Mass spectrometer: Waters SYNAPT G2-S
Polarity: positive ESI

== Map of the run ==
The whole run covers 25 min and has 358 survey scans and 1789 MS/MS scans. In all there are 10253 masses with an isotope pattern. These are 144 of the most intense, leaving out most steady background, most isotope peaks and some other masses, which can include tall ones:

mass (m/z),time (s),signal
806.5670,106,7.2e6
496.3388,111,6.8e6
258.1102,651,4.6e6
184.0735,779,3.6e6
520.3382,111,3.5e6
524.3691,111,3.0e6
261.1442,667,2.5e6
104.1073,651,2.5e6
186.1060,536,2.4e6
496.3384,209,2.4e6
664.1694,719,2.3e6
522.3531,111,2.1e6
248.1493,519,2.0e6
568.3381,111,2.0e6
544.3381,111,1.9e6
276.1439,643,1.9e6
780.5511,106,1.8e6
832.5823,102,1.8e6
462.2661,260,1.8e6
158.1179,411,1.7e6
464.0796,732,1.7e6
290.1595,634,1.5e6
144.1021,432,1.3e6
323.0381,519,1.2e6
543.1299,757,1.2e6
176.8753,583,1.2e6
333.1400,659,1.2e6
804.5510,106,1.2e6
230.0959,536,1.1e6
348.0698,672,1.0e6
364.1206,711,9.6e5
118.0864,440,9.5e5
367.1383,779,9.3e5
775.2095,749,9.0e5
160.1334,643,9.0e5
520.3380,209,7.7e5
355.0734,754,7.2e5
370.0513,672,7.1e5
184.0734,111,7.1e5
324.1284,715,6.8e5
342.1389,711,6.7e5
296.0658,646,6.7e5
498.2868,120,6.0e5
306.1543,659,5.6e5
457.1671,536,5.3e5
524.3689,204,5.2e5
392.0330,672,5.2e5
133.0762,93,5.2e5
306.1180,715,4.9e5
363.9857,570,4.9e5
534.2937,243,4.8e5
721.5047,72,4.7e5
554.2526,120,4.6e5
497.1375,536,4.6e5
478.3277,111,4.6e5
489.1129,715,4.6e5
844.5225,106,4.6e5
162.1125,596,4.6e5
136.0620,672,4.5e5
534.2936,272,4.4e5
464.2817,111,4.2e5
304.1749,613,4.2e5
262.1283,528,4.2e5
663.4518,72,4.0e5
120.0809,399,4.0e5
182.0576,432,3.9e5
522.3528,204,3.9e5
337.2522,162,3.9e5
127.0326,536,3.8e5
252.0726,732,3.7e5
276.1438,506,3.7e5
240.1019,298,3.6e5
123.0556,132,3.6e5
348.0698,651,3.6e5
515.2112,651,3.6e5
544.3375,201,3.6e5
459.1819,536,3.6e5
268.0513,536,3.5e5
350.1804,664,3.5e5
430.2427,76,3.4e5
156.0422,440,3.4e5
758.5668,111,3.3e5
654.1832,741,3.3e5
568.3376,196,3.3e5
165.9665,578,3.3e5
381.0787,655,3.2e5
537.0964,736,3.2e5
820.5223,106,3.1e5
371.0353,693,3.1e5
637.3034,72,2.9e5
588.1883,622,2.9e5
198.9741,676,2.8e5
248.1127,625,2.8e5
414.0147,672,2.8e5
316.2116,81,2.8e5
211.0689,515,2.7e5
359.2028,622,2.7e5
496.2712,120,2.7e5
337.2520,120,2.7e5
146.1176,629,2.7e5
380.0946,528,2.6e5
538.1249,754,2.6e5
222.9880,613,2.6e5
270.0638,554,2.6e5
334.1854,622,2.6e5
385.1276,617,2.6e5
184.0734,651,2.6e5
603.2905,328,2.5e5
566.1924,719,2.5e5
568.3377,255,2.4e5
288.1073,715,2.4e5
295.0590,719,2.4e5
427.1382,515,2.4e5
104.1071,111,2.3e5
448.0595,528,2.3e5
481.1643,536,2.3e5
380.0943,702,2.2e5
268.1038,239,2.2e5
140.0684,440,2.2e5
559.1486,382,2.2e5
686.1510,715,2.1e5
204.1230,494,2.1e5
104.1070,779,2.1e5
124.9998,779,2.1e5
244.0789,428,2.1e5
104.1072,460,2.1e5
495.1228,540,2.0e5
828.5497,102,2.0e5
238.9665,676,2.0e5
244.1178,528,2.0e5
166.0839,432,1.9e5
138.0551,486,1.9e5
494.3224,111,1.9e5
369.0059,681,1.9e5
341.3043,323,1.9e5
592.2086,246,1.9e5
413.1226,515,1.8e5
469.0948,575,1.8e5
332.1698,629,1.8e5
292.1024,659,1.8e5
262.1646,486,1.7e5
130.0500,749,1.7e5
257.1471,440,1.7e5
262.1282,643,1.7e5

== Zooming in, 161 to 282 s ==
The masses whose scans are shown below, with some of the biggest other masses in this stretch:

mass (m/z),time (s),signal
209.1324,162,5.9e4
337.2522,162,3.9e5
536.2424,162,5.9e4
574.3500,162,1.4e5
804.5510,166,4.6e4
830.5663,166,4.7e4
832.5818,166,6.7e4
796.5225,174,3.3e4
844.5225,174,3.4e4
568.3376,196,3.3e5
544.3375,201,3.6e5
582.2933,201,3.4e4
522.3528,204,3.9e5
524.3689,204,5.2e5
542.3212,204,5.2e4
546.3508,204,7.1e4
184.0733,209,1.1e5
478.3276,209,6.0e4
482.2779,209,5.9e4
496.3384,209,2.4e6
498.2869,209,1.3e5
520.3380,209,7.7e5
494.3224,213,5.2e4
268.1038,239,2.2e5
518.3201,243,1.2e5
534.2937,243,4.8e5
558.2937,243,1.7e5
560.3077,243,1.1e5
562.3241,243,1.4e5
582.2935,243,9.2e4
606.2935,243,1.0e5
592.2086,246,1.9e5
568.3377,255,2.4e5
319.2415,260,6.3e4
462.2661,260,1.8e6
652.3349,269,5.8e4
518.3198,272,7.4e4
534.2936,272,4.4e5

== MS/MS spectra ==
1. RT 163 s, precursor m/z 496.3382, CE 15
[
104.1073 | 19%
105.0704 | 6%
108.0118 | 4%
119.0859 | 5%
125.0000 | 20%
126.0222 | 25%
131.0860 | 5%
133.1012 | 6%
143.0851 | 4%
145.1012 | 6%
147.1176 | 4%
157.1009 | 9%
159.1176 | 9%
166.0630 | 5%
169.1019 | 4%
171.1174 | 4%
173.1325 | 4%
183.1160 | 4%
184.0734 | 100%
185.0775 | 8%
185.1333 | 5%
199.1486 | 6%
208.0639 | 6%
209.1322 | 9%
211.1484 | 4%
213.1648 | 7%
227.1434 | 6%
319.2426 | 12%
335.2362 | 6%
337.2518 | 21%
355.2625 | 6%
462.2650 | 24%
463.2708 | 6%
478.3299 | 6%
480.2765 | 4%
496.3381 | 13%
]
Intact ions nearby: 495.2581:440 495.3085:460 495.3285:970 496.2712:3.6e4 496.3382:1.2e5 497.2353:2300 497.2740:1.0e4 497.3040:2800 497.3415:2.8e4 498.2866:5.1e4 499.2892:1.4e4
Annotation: Fragments are those of a lysophosphatidylcholine. Mass fits LPC 16:0, C24H50NO7P, as [M+H]+. The spectrum gives chain length, not branching or attachment site.
Annotated peaks:
- 104.1073: C5H14NO+
- 105.0704: C8H9+
- 119.0859: C9H11+
- 125.0000: C2H6O4P+
- 131.0860: C10H11+
- 133.1012: C10H13+
- 145.1012: C11H13+
- 147.1176: C11H15+
- 157.1009: C12H13+
- 159.1176: C12H15+
- 166.0630: C5H13NO3P+
- 171.1174: C13H15+
- 173.1325: C13H17+
- 184.0734: C5H15NO4P+
- 185.1333: C14H17+
- 199.1486: C15H19+
- 209.1322: C16H17+
- 213.1648: C16H21+
- 227.1434: C16H19O+
- 335.2362: C17H36O4P+
- 337.2518: C17H38O4P+
- 355.2625: C17H40O5P+
- 478.3299: C24H49NO6P+ (H2O lost)
- 496.3381: C24H51NO7P+ precursor

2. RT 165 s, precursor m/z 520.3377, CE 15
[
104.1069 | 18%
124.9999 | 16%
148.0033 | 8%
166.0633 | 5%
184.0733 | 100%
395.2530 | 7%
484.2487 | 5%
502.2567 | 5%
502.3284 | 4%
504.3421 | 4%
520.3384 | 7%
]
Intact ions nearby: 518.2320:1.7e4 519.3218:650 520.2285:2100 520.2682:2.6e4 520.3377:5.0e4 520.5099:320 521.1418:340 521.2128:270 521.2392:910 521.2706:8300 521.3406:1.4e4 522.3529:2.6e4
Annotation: Level 3: LPC 18:2 | C26H50NO7P | [M+H]+. Double-bond position and branching are not determined.
Annotated peaks:
- 104.1069: C5H14NO+
- 124.9999: C2H6O4P+
- 166.0633: C5H13NO3P+
- 184.0733: C5H15NO4P+
- 520.3384: C26H51NO7P+ precursor

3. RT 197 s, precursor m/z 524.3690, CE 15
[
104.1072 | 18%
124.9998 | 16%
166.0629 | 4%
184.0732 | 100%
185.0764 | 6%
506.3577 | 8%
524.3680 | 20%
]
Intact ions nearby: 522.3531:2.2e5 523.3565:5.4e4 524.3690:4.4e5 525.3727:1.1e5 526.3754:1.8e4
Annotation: Level 3: LPC 18:0 | C26H54NO7P | [M+H]+. Branching and the place of the chain on the backbone are not determined.
Annotated peaks:
- 104.1072: C5H14NO+
- 124.9998: C2H6O4P+
- 184.0732: C5H15NO4P+
- 524.3680: C26H55NO7P+ precursor

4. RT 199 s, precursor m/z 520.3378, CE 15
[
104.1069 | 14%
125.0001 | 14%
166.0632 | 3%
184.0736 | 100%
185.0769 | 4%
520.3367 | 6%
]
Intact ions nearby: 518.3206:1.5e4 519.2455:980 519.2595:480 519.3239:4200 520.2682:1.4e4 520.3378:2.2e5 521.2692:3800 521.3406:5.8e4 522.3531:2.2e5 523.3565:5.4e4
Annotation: Level 3: LPC 18:2 | C26H50NO7P | [M+H]+.
Annotated peaks:
- 104.1069: C5H14NO+
- 125.0001: C2H6O4P+
- 184.0736: C5H15NO4P+
- 520.3367: C26H51NO7P+ precursor

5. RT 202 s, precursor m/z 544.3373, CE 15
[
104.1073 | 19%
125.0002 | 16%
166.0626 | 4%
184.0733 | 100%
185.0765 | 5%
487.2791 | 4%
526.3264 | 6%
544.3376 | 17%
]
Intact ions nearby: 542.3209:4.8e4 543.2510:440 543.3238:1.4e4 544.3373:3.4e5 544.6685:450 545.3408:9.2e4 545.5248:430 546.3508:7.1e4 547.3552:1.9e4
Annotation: Lipid LPC 20:4 (C28H50NO7P, [M+H]+); chains and positions are not fixed. (p = 0.90).
Annotated peaks:
- 104.1073: C5H14NO+
- 125.0002: C2H6O4P+
- 184.0733: C5H15NO4P+
- 544.3376: C28H51NO7P+ precursor

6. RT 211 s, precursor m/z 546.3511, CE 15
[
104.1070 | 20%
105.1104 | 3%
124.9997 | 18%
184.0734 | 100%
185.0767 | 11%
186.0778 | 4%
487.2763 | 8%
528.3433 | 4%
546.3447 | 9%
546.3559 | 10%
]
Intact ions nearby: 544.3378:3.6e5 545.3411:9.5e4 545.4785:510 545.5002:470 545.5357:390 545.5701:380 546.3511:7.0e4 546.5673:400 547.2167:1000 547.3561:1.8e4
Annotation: This mass peaks at the same time as that of scan 3, and the two masses fit one molecule, C26H54NO7P, as [M+H]+ there and [M+Na]+ here. Without that clue: LPC 20:3, C28H52NO7P, [M+H]+; lysophosphatidylcholine by its class-specific fragments. Double-bond position and branching are not determined.
Annotated peaks:
- 104.1070: C5H14NO+
- 124.9997: C2H6O4P+
- 184.0734: C5H15NO4P+
- 528.3433: C28H51NO6P+ (H2O lost)
- 546.3559: C28H53NO7P+ precursor

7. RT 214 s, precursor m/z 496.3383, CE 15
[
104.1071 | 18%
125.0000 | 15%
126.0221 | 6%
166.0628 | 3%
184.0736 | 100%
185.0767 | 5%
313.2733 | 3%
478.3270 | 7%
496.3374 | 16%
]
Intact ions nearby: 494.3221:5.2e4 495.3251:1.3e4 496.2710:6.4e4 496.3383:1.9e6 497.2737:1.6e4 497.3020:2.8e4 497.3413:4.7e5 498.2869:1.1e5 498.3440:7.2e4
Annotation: lysophosphatidylcholine; LPC 16:0; C24H50NO7P; [M+H]+. The spectrum gives chain length, not branching or attachment site.
Annotated peaks:
- 104.1071: C5H14NO+
- 125.0000: C2H6O4P+
- 184.0736: C5H15NO4P+
- 478.3270: C24H49NO6P+ (H2O lost)
- 496.3374: C24H51NO7P+ precursor

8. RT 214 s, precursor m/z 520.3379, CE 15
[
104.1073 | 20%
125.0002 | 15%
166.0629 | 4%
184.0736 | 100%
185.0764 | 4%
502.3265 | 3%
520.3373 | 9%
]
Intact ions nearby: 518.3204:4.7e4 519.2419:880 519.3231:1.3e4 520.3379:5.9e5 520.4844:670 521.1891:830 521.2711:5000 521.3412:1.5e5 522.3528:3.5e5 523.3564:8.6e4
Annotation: Fragments are those of a lysophosphatidylcholine. Mass fits LPC 18:2, C26H50NO7P, as [M+H]+.
Annotated peaks:
- 104.1073: C5H14NO+
- 125.0002: C2H6O4P+
- 184.0736: C5H15NO4P+
- 520.3373: C26H51NO7P+ precursor

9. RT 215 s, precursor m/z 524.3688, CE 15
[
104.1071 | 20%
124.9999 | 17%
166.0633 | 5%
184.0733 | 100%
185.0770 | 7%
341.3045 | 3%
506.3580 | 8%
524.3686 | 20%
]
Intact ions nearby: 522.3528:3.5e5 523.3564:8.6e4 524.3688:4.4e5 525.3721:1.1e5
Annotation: Lipid: LPC 18:0 (C26H54NO7P, [M+H]+).
Annotated peaks:
- 104.1071: C5H14NO+
- 124.9999: C2H6O4P+
- 166.0633: C5H13NO3P+
- 184.0733: C5H15NO4P+
- 506.3580: C26H53NO6P+ (H2O lost)
- 524.3686: C26H55NO7P+ precursor

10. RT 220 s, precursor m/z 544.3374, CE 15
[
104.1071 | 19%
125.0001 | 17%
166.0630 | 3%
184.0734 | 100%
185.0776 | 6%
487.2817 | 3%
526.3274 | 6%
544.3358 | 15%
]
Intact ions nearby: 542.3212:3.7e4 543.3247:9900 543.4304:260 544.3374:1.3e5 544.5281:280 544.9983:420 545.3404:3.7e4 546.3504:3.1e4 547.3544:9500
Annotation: Lipid LPC 20:4 (C28H50NO7P, [M+H]+); chains and positions are not fixed. (p = 0.90).
Annotated peaks:
- 104.1071: C5H14NO+
- 125.0001: C2H6O4P+
- 184.0734: C5H15NO4P+
- 526.3274: C28H49NO6P+ (H2O lost)
- 544.3358: C28H51NO7P+ precursor

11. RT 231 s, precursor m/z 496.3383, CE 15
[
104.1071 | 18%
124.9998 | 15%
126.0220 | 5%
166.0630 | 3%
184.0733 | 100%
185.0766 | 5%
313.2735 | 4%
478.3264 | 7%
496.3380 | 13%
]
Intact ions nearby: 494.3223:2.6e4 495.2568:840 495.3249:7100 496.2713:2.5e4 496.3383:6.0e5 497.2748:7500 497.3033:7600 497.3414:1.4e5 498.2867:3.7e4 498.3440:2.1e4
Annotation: Lipid: LPC 16:0 (C24H50NO7P, [M+H]+). The spectrum gives chain length, not branching or attachment site.
Annotated peaks:
- 104.1071: C5H14NO+
- 124.9998: C2H6O4P+
- 184.0733: C5H15NO4P+
- 496.3380: C24H51NO7P+ precursor

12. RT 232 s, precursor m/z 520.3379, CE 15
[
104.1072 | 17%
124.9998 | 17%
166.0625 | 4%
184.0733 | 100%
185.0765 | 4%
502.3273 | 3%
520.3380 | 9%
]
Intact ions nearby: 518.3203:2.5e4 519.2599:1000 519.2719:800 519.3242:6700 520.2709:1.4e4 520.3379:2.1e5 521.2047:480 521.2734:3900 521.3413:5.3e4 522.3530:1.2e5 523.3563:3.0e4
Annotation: Fragments are those of a lysophosphatidylcholine. Mass fits LPC 18:2, C26H50NO7P, as [M+H]+.
Annotated peaks:
- 104.1072: C5H14NO+
- 124.9998: C2H6O4P+
- 184.0733: C5H15NO4P+
- 520.3380: C26H51NO7P+ precursor

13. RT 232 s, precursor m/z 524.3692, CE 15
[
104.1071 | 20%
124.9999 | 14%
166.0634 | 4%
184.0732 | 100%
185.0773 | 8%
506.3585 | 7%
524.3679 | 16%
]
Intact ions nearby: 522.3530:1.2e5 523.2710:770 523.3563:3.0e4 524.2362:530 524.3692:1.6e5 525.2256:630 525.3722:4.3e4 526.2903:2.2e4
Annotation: Level 3: LPC 18:0 | C26H54NO7P | [M+H]+.
Annotated peaks:
- 104.1071: C5H14NO+
- 124.9999: C2H6O4P+
- 184.0732: C5H15NO4P+
- 506.3585: C26H53NO6P+ (H2O lost)
- 524.3679: C26H55NO7P+ precursor

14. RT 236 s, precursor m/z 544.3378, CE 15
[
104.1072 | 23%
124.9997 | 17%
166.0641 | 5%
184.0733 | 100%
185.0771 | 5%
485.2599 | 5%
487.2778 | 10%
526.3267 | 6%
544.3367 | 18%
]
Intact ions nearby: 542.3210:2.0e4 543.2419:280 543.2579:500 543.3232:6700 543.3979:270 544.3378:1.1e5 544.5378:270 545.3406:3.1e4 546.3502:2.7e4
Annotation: Lipid LPC 20:4 (C28H50NO7P, [M+H]+); chains and positions are not fixed. (p = 0.90).
Annotated peaks:
- 104.1072: C5H14NO+
- 124.9997: C2H6O4P+
- 184.0733: C5H15NO4P+
- 526.3267: C28H49NO6P+ (H2O lost)
- 544.3367: C28H51NO7P+ precursor

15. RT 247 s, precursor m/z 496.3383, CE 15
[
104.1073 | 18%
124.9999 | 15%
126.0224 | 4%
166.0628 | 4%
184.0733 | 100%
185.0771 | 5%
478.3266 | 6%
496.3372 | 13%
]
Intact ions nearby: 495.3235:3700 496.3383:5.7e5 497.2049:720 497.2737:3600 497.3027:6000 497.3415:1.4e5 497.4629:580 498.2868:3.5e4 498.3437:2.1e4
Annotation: Fragments are those of a lysophosphatidylcholine. Mass fits LPC 16:0, C24H50NO7P, as [M+H]+. Branching and the place of the chain on the backbone are not determined.
Annotated peaks:
- 104.1073: C5H14NO+
- 124.9999: C2H6O4P+
- 166.0628: C5H13NO3P+
- 184.0733: C5H15NO4P+
- 478.3266: C24H49NO6P+ (H2O lost)
- 496.3372: C24H51NO7P+ precursor

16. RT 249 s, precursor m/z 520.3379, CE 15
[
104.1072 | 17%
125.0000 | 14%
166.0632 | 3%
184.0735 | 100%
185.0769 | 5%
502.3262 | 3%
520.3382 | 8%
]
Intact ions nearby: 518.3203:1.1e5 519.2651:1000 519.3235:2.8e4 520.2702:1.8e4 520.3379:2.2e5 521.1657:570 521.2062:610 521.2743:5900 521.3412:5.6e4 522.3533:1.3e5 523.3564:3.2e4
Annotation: Level 3: LPC 18:2 | C26H50NO7P | [M+H]+.
Annotated peaks:
- 104.1072: C5H14NO+
- 125.0000: C2H6O4P+
- 184.0735: C5H15NO4P+
- 520.3382: C26H51NO7P+ precursor

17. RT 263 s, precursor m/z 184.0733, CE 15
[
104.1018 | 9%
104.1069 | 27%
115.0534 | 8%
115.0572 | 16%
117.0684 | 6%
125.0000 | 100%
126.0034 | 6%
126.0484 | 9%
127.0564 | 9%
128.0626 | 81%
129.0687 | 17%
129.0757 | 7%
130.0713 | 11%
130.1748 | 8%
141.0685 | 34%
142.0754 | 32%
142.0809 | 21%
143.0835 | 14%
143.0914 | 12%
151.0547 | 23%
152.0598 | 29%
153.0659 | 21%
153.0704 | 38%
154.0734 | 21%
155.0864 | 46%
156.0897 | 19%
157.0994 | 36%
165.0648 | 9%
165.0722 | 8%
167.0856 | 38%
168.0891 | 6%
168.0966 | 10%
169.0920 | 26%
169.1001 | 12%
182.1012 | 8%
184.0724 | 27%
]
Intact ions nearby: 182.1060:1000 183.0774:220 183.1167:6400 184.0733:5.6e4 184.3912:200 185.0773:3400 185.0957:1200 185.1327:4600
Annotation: This mass peaks at the same time as that of scan 1, which has this ion among its fragments, so it may be a piece formed before the scan. From this scan alone: Ion formula probably C5H15NO4P+. This scan alone may not settle the call. Some main peaks are unassigned, so the spectrum may be mixed.

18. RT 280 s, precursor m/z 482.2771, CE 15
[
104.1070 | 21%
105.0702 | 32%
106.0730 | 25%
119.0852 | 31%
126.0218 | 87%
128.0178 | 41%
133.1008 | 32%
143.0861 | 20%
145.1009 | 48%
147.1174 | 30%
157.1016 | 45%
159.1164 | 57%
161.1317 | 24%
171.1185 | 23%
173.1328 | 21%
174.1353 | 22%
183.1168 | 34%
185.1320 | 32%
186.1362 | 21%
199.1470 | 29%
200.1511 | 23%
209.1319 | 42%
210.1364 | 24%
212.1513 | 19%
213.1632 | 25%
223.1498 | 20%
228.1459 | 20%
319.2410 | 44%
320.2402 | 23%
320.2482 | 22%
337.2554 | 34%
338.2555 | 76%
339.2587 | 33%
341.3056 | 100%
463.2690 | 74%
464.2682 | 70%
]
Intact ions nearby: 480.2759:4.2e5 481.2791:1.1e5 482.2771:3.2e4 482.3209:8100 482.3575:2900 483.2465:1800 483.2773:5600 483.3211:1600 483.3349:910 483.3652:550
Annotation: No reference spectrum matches. No formula scored well. Mass differences fit H2O to 464.2682. Small ions: 173.1328 C13H17+, 161.1317 C12H17+, 159.1164 C12H15+, 157.1016 C12H13+, 147.1174 C11H15+, 145.1009 C11H13+, 143.0861 C11H11+, 133.1008 C10H13+, 119.0852 C9H11+, 105.0702 C8H9+, 104.1070 C5H14NO+. Possible markers: 104.1070 (choline).

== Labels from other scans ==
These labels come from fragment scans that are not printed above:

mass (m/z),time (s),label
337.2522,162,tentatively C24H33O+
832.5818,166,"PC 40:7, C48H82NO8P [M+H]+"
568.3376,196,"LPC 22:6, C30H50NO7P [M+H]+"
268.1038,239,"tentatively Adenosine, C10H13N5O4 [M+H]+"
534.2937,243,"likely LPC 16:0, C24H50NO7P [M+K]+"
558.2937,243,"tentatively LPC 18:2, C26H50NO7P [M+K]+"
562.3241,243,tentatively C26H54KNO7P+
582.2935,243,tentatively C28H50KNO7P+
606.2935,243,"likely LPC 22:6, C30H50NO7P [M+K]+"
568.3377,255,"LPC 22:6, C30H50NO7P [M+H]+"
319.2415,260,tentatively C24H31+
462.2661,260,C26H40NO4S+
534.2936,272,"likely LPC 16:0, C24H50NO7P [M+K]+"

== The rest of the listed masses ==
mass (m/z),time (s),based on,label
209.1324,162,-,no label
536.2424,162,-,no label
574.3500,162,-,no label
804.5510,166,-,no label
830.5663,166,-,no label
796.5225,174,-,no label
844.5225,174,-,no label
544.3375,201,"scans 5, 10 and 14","LPC 20:4, C28H50NO7P [M+H]+"
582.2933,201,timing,probably [M+K]+ of the molecule that gives 544.3375 (LPC 20:4)
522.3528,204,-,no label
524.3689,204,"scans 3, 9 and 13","LPC 18:0, C26H54NO7P [M+H]+"
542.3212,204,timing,probably [M+Na]+ of the molecule that gives 520.3380 (LPC 18:2)
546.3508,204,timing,probably [M+Na]+ of the molecule that gives 524.3689 (LPC 18:0)
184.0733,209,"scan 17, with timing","C5H15NO4P+, probably an in-source fragment of the molecule that gives 496.3384 (LPC 16:0)"
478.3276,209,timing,probably [M+H-H2O]+ of the molecule that gives 496.3384 (LPC 16:0)
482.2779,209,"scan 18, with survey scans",probably an isotope peak of 480.2764
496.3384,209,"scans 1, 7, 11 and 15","LPC 16:0, C24H50NO7P [M+H]+"
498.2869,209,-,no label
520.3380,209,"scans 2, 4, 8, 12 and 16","LPC 18:2, C26H50NO7P [M+H]+"
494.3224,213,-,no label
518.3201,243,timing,probably [M+Na]+ of the molecule that gives 534.2937 (likely LPC 16:0)
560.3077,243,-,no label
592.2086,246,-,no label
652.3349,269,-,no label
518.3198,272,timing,probably [M+Na]+ of the molecule that gives 534.2936 (likely LPC 16:0)

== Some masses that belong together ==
- At 201 s, 2 masses probably come from one molecule, LPC 20:4 (C28H50NO7P): 544.3375 [M+H]+ and 582.2933 [M+K]+.
- At 204 s, 2 masses probably come from one molecule, LPC 18:0 (C26H54NO7P): 524.3689 [M+H]+ and 546.3508 [M+Na]+.
- At 209 s, 3 masses probably come from one molecule, LPC 16:0 (C24H50NO7P): 496.3384 [M+H]+, 478.3276 [M+H-H2O]+ and 184.0733 fragment.
- At 209 s, 2 masses probably come from one molecule, LPC 18:2 (C26H50NO7P): 520.3380 [M+H]+ and 542.3212 [M+Na]+.
- At 243 s, 2 masses probably come from one molecule, likely LPC 16:0 (C24H50NO7P): 534.2937 [M+K]+ and 518.3201 [M+Na]+.
- At 272 s, 2 masses probably come from one molecule, likely LPC 16:0 (C24H50NO7P): 534.2936 [M+K]+ and 518.3198 [M+Na]+.